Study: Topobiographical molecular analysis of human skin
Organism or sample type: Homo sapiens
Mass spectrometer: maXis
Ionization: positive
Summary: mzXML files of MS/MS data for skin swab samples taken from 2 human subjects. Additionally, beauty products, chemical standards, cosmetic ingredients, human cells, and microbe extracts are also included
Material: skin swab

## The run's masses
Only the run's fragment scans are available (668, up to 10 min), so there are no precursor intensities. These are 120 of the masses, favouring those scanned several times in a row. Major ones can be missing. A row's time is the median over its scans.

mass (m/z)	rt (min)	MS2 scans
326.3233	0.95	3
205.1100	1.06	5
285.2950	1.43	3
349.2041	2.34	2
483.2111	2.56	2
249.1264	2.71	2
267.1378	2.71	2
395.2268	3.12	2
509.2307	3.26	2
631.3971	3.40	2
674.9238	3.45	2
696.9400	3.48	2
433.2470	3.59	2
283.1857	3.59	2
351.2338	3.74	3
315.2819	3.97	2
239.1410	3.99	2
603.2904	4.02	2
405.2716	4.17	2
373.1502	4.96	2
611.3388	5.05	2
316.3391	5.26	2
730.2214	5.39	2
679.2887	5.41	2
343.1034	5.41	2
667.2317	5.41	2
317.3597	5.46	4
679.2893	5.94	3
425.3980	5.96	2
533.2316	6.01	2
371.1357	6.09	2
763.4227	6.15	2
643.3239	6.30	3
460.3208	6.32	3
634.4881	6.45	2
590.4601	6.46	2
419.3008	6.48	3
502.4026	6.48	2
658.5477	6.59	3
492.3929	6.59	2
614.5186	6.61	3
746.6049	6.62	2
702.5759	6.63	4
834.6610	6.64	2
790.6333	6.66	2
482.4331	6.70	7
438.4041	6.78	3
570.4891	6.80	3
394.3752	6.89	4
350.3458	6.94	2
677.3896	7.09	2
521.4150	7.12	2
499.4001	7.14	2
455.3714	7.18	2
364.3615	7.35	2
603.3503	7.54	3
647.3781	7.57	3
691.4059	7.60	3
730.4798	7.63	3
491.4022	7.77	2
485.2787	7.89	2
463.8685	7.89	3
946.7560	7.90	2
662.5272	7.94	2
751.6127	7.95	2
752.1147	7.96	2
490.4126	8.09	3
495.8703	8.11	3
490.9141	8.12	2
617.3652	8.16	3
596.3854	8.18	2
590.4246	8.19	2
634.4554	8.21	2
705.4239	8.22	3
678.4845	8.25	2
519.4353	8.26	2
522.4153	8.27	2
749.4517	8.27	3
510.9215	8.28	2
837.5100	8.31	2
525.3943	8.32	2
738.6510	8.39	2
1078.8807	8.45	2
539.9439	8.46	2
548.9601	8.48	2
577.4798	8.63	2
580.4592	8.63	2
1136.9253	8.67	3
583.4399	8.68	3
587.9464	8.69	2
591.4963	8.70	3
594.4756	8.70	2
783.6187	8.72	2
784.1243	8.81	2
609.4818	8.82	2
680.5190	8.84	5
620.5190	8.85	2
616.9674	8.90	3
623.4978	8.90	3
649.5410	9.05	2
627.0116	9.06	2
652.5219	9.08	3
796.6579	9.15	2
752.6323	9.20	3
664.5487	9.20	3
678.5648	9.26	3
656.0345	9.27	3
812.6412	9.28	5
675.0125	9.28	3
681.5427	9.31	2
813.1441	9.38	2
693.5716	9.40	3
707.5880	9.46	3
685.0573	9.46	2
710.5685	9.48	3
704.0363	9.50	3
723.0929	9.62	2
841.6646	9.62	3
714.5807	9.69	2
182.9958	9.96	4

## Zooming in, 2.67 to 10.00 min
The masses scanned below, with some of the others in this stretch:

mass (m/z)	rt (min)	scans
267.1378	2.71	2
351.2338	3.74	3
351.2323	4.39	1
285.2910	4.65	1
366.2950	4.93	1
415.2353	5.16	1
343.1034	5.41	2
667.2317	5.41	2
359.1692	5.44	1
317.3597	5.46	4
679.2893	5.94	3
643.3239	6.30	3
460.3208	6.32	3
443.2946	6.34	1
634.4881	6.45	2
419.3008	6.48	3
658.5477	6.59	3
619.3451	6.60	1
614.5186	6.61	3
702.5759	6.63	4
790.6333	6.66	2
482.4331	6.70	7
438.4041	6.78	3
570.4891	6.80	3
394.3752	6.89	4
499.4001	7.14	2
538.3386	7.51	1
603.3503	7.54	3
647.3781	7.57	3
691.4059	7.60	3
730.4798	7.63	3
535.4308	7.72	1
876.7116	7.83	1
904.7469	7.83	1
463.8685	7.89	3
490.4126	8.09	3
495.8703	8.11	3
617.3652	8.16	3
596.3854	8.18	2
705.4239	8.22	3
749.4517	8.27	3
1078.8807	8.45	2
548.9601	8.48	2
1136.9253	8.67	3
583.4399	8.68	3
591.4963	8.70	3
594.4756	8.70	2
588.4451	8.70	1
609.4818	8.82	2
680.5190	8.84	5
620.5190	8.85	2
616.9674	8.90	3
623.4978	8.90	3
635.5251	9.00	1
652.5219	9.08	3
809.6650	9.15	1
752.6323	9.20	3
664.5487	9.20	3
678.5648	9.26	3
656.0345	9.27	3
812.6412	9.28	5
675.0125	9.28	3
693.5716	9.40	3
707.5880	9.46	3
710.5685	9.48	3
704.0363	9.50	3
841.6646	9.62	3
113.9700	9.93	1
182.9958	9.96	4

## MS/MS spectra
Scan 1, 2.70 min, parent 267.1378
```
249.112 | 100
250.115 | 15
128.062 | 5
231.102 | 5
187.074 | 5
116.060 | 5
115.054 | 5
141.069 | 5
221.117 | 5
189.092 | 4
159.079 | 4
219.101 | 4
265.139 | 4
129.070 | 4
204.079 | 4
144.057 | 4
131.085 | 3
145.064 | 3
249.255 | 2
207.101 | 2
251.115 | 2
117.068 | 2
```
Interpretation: Likely metal adduct ion.

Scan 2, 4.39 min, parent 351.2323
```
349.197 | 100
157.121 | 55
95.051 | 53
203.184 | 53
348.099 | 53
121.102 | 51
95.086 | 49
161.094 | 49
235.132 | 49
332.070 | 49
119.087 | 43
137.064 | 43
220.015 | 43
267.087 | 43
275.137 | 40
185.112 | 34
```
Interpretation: Tentative composition C22H32NaO2+. Another ion of the same compound would help confirm this.

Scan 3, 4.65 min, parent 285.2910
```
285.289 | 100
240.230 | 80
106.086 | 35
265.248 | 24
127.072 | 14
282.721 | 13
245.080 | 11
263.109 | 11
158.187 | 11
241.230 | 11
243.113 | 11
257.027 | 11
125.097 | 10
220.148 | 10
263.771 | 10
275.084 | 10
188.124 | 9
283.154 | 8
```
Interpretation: Tentative composition C17H37N2O+. A better scan would help confirm this.

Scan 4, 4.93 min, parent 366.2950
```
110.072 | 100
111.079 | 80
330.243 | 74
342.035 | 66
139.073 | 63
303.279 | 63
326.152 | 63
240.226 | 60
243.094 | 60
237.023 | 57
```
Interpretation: Tentative composition C20H41NNaO3+. Another ion of the same compound would help confirm this.

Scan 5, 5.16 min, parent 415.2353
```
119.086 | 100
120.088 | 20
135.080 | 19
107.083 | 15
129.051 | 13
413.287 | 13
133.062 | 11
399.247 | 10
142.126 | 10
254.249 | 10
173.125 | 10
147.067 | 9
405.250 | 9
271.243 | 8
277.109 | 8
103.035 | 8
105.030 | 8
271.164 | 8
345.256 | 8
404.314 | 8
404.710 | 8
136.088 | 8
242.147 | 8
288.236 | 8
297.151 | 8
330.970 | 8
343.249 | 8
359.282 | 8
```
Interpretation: Tentative composition C27H31N2O2+. A better scan would help confirm this.
Peak formulas, by exact mass: 107.083 = C8H11+; 119.086 = C9H11+; 135.080 = C9H11O+

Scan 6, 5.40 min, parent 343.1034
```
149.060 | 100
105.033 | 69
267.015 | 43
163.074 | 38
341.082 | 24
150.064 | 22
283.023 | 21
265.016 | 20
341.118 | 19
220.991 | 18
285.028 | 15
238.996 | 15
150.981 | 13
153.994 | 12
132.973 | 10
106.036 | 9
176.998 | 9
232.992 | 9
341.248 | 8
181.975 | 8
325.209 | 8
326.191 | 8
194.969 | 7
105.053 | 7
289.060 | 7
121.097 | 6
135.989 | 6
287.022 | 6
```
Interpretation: Likely calcium adduct ion: CaC18H23O2S+.

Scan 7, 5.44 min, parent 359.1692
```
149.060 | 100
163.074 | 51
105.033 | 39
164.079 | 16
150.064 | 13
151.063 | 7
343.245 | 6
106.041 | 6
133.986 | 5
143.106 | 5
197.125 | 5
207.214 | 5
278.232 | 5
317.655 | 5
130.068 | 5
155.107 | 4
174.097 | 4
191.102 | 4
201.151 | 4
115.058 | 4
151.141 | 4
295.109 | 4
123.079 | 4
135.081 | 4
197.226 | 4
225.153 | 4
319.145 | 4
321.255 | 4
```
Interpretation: Tentative composition C17H27O8+. Another ion of the same compound would help confirm this.
Peak formulas, by exact mass: 105.033 = C7H5O+; 143.106 = C8H15O2+; 149.060 = C9H9O2+; 155.107 = C9H15O2+; 163.074 = C10H11O2+

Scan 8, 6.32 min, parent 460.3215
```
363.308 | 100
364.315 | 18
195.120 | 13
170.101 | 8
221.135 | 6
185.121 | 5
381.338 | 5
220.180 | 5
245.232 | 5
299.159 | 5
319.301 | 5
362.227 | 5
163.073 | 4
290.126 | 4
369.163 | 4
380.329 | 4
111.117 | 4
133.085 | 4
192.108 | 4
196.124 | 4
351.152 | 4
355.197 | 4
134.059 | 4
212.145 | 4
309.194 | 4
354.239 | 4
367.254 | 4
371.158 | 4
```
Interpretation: Tentative composition C22H47NNaO7+. Another ion of the same compound would help confirm this.
Peak formulas, by exact mass: 111.117 = C8H15+; 133.085 = C6H13O3+; 195.120 = C8H19O5+; 221.135 = C10H21O5+; 363.308 = C20H43O5+ loss of C2H4NNaO2; 364.315 = C21H43NNaO2+ loss of CH4O5

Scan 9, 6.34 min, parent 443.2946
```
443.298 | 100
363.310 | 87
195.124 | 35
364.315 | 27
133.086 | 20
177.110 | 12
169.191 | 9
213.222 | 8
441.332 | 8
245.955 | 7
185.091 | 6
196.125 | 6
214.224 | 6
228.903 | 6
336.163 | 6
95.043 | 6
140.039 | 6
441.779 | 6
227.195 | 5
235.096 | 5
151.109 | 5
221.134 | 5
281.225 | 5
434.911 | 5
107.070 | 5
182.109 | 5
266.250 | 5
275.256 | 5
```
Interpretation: C22H44NaO7+; most likely C22H44O7 as [M+Na]+. No structure assigned. Another ion of the same compound would help confirm this.
Peak formulas, by exact mass: 107.070 = C4H11O3+; 133.086 = C6H13O3+; 177.110 = C8H17O4+; 213.222 = C14H29O+; 275.256 = C16H35O3+; 363.310 = C20H43O5+ loss of C2HNaO2; 443.298 = C22H44NaO7+ precursor

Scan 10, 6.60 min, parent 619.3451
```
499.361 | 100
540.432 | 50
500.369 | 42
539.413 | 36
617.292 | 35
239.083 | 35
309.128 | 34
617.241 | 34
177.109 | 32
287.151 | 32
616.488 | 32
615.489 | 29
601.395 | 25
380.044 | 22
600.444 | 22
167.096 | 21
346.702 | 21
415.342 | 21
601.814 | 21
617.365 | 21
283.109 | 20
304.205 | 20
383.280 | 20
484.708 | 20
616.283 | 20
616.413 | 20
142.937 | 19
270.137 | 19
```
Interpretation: Tentative composition C32H52NaO10+.

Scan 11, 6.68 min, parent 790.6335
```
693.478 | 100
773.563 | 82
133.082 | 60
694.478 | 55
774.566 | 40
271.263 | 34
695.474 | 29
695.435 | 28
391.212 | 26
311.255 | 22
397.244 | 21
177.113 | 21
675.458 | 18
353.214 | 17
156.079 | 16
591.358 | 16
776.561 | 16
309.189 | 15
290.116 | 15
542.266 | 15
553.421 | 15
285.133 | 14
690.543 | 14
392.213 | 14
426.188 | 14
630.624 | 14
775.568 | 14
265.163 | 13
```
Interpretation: Tentative composition C44H89NO8P+. A better scan would help confirm this.

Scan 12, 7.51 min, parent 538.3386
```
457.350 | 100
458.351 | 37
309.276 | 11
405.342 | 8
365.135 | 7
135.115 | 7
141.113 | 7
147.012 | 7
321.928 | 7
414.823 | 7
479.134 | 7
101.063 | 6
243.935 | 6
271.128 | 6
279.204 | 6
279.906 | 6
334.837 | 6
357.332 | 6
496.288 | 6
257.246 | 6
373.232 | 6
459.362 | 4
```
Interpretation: Tentative composition C29H48NO8+. A better scan would help confirm this. Much of the strong signal is not assigned to this ion.

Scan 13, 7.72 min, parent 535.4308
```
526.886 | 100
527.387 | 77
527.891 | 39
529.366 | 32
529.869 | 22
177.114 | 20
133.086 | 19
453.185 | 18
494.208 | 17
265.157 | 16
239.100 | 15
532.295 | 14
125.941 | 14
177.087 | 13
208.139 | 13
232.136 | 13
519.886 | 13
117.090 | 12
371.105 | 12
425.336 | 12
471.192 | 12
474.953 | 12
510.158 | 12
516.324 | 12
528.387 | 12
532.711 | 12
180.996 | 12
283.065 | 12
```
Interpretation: Tentative composition C28H59N2O7+. Another ion of the same compound would help confirm this.

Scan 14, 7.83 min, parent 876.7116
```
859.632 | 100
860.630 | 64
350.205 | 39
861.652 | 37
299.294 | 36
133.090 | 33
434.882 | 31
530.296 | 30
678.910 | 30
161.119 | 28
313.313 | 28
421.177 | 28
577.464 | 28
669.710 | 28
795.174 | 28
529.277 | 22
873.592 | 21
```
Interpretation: Tentative composition C56H94NO6+. A better scan would help confirm this.

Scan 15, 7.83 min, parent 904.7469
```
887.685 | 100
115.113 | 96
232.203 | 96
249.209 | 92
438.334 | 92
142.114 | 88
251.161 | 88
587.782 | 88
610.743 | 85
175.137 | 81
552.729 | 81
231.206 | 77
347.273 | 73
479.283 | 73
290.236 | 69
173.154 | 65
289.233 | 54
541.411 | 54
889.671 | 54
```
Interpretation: Tentative composition C58H98NO6+. A better scan would help confirm this.

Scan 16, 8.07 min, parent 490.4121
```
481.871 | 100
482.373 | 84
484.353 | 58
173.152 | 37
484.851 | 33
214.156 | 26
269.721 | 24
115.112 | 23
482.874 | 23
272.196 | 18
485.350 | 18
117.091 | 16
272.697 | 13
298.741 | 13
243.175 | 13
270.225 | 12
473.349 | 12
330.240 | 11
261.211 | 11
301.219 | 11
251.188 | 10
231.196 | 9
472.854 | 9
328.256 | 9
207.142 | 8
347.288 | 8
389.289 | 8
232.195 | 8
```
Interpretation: Tentative composition C27H56NO6+. A better scan would help confirm this. Much of the strong signal is not assigned to this ion.

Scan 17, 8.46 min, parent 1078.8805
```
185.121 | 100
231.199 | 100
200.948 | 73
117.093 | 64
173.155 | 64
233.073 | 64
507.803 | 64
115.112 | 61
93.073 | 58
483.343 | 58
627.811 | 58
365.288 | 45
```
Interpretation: Tentative composition C71H116NO6+.

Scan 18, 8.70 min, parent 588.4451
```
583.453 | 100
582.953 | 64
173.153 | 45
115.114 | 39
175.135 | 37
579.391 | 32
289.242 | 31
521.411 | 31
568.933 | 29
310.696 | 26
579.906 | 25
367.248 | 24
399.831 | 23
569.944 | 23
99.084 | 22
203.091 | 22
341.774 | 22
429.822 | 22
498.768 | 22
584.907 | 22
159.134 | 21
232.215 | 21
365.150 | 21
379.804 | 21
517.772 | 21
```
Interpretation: Composition C32H62NO8+; not identified further. A better scan would help confirm this.

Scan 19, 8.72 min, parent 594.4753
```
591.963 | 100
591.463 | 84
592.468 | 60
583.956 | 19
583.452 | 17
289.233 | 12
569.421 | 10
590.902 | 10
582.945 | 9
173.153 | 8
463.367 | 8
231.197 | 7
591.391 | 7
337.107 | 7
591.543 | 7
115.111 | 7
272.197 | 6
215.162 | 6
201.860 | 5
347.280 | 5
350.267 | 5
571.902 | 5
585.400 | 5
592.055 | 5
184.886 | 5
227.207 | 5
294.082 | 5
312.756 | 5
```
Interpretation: Tentative composition C35H64NO6+. A better scan would help confirm this. Much of the strong signal is not assigned to this ion.

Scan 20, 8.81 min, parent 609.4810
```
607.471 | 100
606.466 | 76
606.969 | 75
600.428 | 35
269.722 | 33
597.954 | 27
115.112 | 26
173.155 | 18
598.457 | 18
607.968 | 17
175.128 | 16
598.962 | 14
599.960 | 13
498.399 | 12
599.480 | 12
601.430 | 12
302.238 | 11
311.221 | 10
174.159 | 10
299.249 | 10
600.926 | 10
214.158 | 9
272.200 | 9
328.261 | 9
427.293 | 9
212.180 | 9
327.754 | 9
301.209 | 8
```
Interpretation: Tentative composition C35H65N2O6+. Another ion of the same compound would help confirm this.

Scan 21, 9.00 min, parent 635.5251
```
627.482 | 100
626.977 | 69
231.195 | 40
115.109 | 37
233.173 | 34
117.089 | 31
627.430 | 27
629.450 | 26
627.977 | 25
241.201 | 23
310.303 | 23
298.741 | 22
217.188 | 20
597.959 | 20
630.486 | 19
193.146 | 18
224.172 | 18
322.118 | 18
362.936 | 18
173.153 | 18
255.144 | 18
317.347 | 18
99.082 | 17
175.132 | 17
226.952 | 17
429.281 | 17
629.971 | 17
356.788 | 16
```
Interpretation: Tentative composition C39H71O6+. A better scan would help confirm this.

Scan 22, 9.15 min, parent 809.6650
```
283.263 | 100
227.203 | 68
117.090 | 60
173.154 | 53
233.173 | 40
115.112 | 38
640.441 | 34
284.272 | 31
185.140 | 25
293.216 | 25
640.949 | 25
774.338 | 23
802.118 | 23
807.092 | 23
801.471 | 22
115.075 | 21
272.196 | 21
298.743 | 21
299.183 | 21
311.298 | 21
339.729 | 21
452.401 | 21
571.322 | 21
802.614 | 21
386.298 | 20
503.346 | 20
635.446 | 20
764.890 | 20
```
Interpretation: Tentative composition C56H86N2Na+. Another ion of the same compound would help confirm this.

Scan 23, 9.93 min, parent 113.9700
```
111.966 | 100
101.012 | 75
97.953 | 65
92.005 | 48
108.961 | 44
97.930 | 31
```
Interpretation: Likely inorganic or metal-containing ion.

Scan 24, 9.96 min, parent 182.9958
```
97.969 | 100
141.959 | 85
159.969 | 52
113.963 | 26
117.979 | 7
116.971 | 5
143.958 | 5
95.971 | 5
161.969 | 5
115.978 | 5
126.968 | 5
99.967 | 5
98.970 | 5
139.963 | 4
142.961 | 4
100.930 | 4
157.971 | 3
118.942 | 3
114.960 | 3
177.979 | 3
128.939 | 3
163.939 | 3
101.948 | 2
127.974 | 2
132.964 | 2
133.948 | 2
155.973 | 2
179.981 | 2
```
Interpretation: Likely inorganic or metal-containing ion.

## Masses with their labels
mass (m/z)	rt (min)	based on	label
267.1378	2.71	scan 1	probably a metal adduct ion
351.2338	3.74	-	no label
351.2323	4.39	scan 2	tentatively C22H32NaO2+
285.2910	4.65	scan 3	tentatively C17H37N2O+
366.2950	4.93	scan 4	tentatively C20H41NNaO3+
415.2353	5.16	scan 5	tentatively C27H31N2O2+
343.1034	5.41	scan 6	probably a calcium adduct ion
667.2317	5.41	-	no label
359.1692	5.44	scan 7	tentatively C17H27O8+
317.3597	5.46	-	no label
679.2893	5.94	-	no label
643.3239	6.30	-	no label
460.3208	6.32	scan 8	tentatively C22H47NNaO7+
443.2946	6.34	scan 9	probably C22H44O7 [M+Na]+
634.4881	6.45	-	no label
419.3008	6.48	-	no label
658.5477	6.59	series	probably an ethoxylated polymer, in a series 44.026 Da apart in neutral mass
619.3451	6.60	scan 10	tentatively C32H52NaO10+
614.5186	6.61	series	probably an ethoxylated polymer, in a series 44.026 Da apart in neutral mass
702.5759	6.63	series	probably an ethoxylated polymer, in a series 44.026 Da apart in neutral mass
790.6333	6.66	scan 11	tentatively C44H89NO8P+, in a PEG-type series, so probably a contaminant
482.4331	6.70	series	probably an ethoxylated polymer, in a series 44.026 Da apart in neutral mass
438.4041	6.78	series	probably an ethoxylated polymer, in a series 44.026 Da apart in neutral mass
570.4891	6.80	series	probably an ethoxylated polymer, in a series 44.026 Da apart in neutral mass
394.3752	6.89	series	probably an ethoxylated polymer, in a series 44.026 Da apart in neutral mass
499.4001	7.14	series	probably an ethoxylated polymer, in a series 44.026 Da apart in neutral mass
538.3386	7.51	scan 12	tentatively C29H48NO8+ (the spectrum may be mixed)
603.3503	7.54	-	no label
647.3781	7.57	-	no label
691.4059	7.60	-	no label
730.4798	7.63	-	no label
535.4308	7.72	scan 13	tentatively C28H59N2O7+
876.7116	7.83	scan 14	tentatively C56H94NO6+
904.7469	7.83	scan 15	tentatively C58H98NO6+
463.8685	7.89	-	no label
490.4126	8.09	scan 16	tentatively C27H56NO6+ (the spectrum may be mixed)
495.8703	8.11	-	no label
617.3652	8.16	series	probably an ethoxylated polymer, in a series 44.026 Da apart in neutral mass
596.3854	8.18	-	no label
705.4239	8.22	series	probably an ethoxylated polymer, in a series 44.026 Da apart in neutral mass
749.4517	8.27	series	probably an ethoxylated polymer, in a series 44.026 Da apart in neutral mass
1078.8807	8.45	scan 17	tentatively C71H116NO6+
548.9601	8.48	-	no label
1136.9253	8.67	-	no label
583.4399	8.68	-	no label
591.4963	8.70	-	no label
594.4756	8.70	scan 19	tentatively C35H64NO6+ (the spectrum may be mixed)
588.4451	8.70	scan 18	probably C32H62NO8+
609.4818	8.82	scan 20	tentatively C35H65N2O6+
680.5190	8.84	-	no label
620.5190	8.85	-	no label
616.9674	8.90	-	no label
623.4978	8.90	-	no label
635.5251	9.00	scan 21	tentatively C39H71O6+
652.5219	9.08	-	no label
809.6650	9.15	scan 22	tentatively C56H86N2Na+
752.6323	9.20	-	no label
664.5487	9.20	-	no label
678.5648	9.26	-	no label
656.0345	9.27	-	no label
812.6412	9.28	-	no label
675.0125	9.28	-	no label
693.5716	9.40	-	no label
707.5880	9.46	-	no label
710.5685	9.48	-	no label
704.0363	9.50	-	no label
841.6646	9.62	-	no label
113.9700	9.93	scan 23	probably an inorganic or metal-containing ion
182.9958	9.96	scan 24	probably an inorganic or metal-containing ion